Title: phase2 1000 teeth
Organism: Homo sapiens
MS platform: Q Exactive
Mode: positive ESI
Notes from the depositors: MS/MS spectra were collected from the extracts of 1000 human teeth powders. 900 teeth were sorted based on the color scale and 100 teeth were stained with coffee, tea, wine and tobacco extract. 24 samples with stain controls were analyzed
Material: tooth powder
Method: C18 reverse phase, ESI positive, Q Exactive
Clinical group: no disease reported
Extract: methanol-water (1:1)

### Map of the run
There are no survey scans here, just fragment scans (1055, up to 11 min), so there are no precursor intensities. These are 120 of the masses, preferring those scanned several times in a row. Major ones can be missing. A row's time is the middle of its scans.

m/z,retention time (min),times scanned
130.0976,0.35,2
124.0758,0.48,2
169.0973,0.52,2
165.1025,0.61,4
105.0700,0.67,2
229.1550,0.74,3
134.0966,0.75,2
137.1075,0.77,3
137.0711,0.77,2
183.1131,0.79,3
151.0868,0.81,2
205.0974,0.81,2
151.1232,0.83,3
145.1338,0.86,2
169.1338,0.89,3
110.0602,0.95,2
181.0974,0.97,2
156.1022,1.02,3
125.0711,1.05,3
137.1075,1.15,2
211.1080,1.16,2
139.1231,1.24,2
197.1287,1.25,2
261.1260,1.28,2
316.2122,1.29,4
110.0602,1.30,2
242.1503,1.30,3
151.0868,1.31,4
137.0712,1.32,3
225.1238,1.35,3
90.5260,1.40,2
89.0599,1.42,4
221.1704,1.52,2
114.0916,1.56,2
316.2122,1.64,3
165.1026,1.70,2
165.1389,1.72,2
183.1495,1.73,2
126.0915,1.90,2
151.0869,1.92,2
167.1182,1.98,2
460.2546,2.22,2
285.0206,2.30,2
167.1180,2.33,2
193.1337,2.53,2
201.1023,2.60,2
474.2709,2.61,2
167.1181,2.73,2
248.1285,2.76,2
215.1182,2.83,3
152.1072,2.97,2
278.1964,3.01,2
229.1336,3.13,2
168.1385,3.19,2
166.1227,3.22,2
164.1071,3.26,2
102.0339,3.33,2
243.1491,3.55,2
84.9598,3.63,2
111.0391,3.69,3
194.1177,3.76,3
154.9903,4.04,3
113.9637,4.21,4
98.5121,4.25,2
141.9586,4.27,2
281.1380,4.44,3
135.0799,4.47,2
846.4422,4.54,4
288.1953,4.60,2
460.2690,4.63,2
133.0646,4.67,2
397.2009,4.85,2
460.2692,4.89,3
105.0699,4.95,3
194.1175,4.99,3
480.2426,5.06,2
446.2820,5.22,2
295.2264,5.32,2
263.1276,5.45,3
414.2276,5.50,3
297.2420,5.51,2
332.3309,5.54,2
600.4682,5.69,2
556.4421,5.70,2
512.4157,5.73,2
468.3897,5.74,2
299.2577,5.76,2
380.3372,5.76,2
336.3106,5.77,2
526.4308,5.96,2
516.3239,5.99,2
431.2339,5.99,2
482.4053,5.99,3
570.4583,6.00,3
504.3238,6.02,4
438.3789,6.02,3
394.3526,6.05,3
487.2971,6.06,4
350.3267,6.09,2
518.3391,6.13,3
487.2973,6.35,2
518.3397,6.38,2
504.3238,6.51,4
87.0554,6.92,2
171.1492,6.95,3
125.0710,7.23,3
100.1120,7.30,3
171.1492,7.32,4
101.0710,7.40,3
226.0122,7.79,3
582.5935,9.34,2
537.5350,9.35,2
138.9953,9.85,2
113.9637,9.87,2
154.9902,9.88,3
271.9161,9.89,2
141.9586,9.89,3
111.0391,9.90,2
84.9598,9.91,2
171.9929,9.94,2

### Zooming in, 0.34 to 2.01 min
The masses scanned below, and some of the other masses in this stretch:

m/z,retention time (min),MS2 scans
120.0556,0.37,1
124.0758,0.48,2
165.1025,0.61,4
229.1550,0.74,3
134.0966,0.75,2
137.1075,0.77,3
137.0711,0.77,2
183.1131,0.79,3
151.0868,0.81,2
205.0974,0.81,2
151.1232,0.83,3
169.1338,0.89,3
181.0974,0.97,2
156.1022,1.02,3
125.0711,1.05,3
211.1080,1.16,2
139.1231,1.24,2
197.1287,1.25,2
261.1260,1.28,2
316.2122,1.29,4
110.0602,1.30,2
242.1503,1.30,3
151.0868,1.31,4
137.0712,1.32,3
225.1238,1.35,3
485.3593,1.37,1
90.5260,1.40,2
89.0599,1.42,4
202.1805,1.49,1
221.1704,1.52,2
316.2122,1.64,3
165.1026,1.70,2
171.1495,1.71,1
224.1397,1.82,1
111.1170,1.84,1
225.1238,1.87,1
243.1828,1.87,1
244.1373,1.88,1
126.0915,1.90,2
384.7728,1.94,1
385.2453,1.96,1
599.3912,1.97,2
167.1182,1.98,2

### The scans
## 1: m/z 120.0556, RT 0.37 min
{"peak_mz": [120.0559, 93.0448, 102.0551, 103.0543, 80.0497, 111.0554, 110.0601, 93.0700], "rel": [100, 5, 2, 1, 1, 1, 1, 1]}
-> C6H6N3+; most likely C6H5N3 as [M+H]+. No structure assigned.
Candidates, with the chance of each: 1H-imidazo[4,5-b]pyridine, c1cnc2nc[nH]c2c1 as [M+H]+ (0.20); Pyrazolopyrimidine, c1cnc2ccnn2c1 as [M+H]+ (0.08); 7H-imidazo[1,5-a]pyrimidin-5-ium, c1cnc2c[nH]c[n+]2c1 as [M+H]+ (0.04); something else (0.68)
Peaks: 80.0497 C5H6N+; 93.0448 C5H5N2+; 120.0559 precursor

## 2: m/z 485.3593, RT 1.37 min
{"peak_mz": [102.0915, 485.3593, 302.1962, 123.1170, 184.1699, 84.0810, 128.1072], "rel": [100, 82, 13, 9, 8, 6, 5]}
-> Likely CC1(C)CC(OC(=O)CCC(=O)OC2CC(C)(C)N(CCO)C(C)(C)C2)CC(C)(C)N1CCO (C26H48N2O6, [M+H]+). Class: Piperidines.
Candidates for C26H48N2O6 [M+H]+, with the chance of each: CC1(C)CC(OC(=O)CCC(=O)OC2CC(C)(C)N(CCO)C(C)(C)C2)CC(C)(C)N1CCO (0.72); CCON1C(C)(C)CC(OC(=O)CCC(=O)OC2CC(C)(C)N(OCC)C(C)(C)C2)CC1(C)C (0.04); something else (0.24)
Peaks: 84.0810 C5H10N+ tetrahydropyridinium (piperidine type); 102.0915 C5H12NO+; 123.1170 C9H15+; 128.1072 C7H14NO+; 184.1699 C11H22NO+ (*C1CC(C)(C)N(CCO)C(C)(C)C1); 302.1962 C15H28NO5+ (*OC(=O)CCC(=O)OC1CC(C)(C)N(CCO)C(C)(C)C1); 485.3593 precursor

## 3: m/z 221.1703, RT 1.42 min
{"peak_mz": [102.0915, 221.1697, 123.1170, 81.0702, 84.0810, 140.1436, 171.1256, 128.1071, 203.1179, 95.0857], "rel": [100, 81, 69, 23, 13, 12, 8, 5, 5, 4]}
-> By mass alone: 102.0915 C5H12NO+.

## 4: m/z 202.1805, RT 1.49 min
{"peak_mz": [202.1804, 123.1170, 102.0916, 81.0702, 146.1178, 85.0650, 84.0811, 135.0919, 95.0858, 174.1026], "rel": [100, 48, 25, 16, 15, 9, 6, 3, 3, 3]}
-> Likely 4-Hydroxy-1-(2-hydroxyethyl)-2,2,6,6-tetramethylpiperidine, CC1(C)CC(O)CC(C)(C)N1CCO (C11H23NO2, [M+H]+).
Candidates for C11H23NO2 [M+H]+, with the chance of each: 4-Hydroxy-1-(2-hydroxyethyl)-2,2,6,6-tetramethylpiperidine, CC1(C)CC(O)CC(C)(C)N1CCO (0.79); 1-(1-hydroxyethyl)-2,2,6,6-tetramethylpiperidin-4-ol, CC(O)N1C(C)(C)CC(O)CC1(C)C (0.05); something else (0.16)
Peaks: 81.0702 C6H9+; 84.0811 C5H10N+ tetrahydropyridinium (piperidine type); 85.0650 C5H9O+; 95.0858 C7H11+; 102.0916 C5H12NO+; 123.1170 C9H15+; 146.1178 C7H16NO2+; 202.1804 precursor

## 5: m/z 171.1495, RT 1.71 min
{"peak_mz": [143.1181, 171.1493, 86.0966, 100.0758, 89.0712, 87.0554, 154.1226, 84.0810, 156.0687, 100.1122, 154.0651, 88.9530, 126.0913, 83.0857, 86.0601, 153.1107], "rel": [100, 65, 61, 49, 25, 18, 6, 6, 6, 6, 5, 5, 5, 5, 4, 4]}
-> C9H19N2O+; most likely C9H18N2O as [M+H]+. No structure assigned.
Peaks: 83.0857 C6H11+; 84.0810 C5H10N+; 86.0601 C4H8NO+; 86.0966 C5H12N+; 87.0554 C3H7N2O+; 89.0712 C3H9N2O+; 100.0758 C5H10NO+; 100.1122 C6H14N+; 126.0913 C7H12NO+; 143.1181 C7H15N2O+; 154.1226 C9H16NO+; 171.1493 precursor

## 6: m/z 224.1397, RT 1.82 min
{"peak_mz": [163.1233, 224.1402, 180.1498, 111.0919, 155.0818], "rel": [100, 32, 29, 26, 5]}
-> The ion is C11H18N3O2+. This scan alone may not settle the call.
Peaks: 111.0919 C6H11N2+; 155.0818 C7H11N2O2+; 163.1233 C10H15N2+; 180.1498 C10H18N3+; 224.1402 precursor

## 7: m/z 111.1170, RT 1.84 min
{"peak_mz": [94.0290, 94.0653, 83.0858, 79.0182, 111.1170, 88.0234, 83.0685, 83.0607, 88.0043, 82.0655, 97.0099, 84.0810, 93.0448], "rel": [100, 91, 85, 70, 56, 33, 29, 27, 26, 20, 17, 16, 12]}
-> Losses from the precursor: C2H4 to 83.0858. By mass alone: 83.0858 C6H11+.

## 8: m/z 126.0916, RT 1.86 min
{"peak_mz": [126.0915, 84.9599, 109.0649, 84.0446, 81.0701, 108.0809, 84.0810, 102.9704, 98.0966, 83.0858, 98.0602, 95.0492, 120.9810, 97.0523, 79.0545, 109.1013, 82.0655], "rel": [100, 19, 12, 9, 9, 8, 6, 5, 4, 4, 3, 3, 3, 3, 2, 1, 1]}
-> C7H12NO+; most likely C7H11NO as [M+H]+. No structure assigned.
Peaks: 79.0545 C6H7+; 81.0701 C6H9+; 82.0655 C5H8N+; 83.0858 C6H11+; 84.0446 C4H6NO+; 84.0810 C5H10N+; 95.0492 C6H7O+; 98.0602 C5H8NO+; 98.0966 C6H12N+; 108.0809 C7H10N+; 109.0649 C7H9O+; 126.0915 precursor

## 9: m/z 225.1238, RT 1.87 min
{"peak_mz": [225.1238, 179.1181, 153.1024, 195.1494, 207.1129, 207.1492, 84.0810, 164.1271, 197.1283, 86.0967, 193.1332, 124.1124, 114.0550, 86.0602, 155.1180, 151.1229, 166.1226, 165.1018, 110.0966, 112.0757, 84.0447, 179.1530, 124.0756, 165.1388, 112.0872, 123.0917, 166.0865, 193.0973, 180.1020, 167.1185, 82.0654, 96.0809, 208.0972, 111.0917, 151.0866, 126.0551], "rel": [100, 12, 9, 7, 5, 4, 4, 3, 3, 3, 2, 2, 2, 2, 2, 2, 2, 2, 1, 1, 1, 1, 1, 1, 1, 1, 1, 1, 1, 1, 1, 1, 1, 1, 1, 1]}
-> Best ion formula, uncertain: C11H17N2O3+.
Peaks: 82.0654 C5H8N+; 84.0447 C4H6NO+; 84.0810 C5H10N+; 86.0602 C4H8NO+; 86.0967 C5H12N+; 96.0809 C6H10N+; 110.0966 C7H12N+; 111.0917 C6H11N2+; 112.0757 C6H10NO+; 114.0550 C5H8NO2+; 123.0917 C7H11N2+; 124.0756 C7H10NO+; 124.1124 C8H14N+; 126.0551 C6H8NO2+; 151.0866 C8H11N2O+; 151.1229 C9H15N2+; 153.1024 C8H13N2O+; 155.1180 C8H15N2O+; 165.1018 C9H13N2O+; 166.0865 C9H12NO2+; 166.1226 C10H16NO+; 167.1185 C9H15N2O+; 179.1181 C10H15N2O+; 180.1020 C10H14NO2+; 193.0973 C10H13N2O2+; 197.1283 C10H17N2O2+; 207.1129 C11H15N2O2+; 208.0972 C11H14NO3+; 225.1238 precursor

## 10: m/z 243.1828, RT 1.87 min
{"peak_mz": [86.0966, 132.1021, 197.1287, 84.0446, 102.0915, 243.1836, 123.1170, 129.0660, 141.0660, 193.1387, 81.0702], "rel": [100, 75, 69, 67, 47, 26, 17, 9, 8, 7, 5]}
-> By mass alone: 141.0660 C6H9N2O2+, 132.1021 C6H14NO2+, 129.0660 C5H9N2O2+, 123.1170 C9H15+, 102.0915 C5H12NO+, 86.0966 C5H12N+, 84.0446 C4H6NO+, 81.0702 C6H9+. Commonly read as 86.0966 (leucine or isoleucine immonium), 84.0446 (glutamate or glutamine fragment), though other structures fit.

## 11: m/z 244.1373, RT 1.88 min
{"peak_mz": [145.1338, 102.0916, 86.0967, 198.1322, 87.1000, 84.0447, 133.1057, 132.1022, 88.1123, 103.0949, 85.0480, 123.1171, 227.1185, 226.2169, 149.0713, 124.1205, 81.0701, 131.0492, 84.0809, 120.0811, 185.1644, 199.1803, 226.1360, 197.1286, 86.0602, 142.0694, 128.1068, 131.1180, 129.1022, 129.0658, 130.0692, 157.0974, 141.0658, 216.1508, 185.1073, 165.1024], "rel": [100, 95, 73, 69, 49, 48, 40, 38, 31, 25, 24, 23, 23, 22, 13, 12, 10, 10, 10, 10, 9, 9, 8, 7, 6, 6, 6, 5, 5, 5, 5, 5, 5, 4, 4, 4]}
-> Best ion formula, uncertain: C11H19N2O4+. The selected precursor is its M+1 isotope peak.

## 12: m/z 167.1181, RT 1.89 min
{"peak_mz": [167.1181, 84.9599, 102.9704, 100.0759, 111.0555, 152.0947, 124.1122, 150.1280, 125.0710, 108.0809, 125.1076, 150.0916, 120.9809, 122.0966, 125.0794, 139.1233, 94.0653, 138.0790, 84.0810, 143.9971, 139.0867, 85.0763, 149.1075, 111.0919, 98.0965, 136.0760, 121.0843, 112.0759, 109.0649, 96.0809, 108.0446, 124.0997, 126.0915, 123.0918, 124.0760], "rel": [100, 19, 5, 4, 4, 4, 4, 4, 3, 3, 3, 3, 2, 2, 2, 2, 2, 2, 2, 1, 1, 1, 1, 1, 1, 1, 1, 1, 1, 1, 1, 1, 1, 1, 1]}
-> Best ion formula, uncertain: C9H15N2O+.
Peaks: 84.0810 C5H10N+; 85.0763 C4H9N2+; 94.0653 C6H8N+; 96.0809 C6H10N+; 98.0965 C6H12N+; 100.0759 C5H10NO+; 108.0446 C6H6NO+; 108.0809 C7H10N+; 109.0649 C7H9O+; 111.0555 C5H7N2O+; 111.0919 C6H11N2+; 112.0759 C6H10NO+; 122.0966 C8H12N+; 123.0918 C7H11N2+; 124.0760 C7H10NO+; 124.1122 C8H14N+; 125.0710 C6H9N2O+; 125.1076 C7H13N2+; 126.0915 C7H12NO+; 136.0760 C8H10NO+; 138.0790 C7H10N2O+•; 139.0867 C7H11N2O+; 139.1233 C8H15N2+; 149.1075 C9H13N2+; 150.0916 C9H12NO+; 152.0947 C8H12N2O+•; 167.1181 precursor

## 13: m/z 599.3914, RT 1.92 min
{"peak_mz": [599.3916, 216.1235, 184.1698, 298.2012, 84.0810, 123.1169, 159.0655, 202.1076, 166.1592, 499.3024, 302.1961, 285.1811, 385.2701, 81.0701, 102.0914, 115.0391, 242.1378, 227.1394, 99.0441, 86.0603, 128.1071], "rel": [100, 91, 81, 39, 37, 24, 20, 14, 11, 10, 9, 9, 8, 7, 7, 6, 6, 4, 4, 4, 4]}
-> Best ion formula, uncertain: C31H55N2O9+.
Peaks: 81.0701 C6H9+; 84.0810 C5H10N+; 86.0603 C4H8NO+; 99.0441 C5H7O2+; 102.0914 C5H12NO+; 115.0391 C5H7O3+; 123.1169 C9H15+; 128.1071 C7H14NO+; 159.0655 C7H11O4+; 166.1592 C11H20N+; 184.1698 C11H22NO+; 202.1076 C9H16NO4+; 216.1235 C10H18NO4+; 227.1394 C11H19N2O3+; 242.1378 C12H20NO4+; 285.1811 C14H25N2O4+; 298.2012 C16H28NO4+; 302.1961 C15H28NO5+; 385.2701 C20H37N2O5+; 499.3024 C25H43N2O8+; 599.3916 precursor

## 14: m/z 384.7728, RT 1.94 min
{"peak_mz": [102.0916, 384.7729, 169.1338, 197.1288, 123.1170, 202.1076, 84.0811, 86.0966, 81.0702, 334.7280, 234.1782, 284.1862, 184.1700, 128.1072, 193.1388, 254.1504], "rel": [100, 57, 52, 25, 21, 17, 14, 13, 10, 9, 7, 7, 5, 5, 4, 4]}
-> By mass alone: 169.1338 C9H17N2O+, 123.1170 C9H15+, 102.0916 C5H12NO+, 86.0966 C5H12N+, 84.0811 C5H10N+, 81.0702 C6H9+.

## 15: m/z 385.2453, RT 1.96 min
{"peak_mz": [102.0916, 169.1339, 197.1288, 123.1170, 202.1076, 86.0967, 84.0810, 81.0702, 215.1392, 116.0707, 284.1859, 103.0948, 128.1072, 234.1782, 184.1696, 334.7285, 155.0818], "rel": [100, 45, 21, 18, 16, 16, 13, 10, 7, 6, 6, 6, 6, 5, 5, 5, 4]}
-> Best ion formula, uncertain: C18H33N4O5+. This scan alone may not settle the call.
Peaks: 81.0702 C6H9+; 84.0810 C5H10N+; 86.0967 C5H12N+; 102.0916 C5H12NO+; 116.0707 C5H10NO2+; 123.1170 C9H15+; 128.1072 C7H14NO+; 155.0818 C7H11N2O2+; 169.1339 C9H17N2O+; 184.1696 C11H22NO+; 197.1288 C10H17N2O2+; 202.1076 C9H16NO4+; 215.1392 C10H19N2O3+; 284.1859 C15H26NO4+

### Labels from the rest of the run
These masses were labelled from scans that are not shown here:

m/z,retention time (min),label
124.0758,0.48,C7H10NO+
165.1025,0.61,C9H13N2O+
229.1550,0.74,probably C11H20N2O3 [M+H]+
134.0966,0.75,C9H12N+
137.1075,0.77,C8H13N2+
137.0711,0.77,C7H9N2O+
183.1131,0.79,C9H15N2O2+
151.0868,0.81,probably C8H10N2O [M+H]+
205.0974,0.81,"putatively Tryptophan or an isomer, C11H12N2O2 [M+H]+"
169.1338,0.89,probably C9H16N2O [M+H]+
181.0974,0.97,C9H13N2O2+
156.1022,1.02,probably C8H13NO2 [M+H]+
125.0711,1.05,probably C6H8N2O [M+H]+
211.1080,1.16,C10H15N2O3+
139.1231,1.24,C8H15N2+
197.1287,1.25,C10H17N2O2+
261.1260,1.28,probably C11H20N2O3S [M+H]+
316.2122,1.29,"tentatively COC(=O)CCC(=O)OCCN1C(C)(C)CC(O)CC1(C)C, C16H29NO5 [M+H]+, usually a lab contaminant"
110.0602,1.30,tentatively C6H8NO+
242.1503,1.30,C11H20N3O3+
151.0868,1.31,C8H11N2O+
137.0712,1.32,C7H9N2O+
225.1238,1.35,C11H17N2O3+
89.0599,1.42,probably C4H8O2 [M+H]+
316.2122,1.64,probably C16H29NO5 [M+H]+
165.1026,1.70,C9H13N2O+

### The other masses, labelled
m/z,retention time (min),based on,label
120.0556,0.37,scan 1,probably C6H5N3 [M+H]+
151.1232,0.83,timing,probably [M+H-H2O]+ of the molecule that gives 169.1338 (C9H16N2O)
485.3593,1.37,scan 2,"likely CC1(C)CC(OC(=O)CCC(=O)OC2CC(C)(C)N(CCO)C(C)(C)C2)CC(C)(C)N1CCO, C26H48N2O6 [M+H]+, usually a lab contaminant"
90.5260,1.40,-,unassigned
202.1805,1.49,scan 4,"likely 4-Hydroxy-1-(2-hydroxyethyl)-2,2,6,6-tetramethylpiperidine, C11H23NO2 [M+H]+, usually a lab contaminant"
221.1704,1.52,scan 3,unassigned
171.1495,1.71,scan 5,probably C9H18N2O [M+H]+
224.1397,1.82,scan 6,probably C11H18N3O2+
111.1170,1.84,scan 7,unassigned
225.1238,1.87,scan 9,tentatively C11H17N2O3+
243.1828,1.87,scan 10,unassigned
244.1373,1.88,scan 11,perhaps an isotope peak of C11H19N2O4+
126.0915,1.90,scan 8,probably C7H11NO [M+H]+
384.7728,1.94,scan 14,unassigned
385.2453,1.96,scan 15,tentatively C18H33N4O5+
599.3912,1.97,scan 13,tentatively C31H55N2O9+
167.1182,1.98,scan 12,tentatively C9H15N2O+

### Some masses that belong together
- At 0.89 min, 2 masses probably come from one molecule, C9H16N2O: 169.1338 [M+H]+ and 151.1232 [M+H-H2O]+.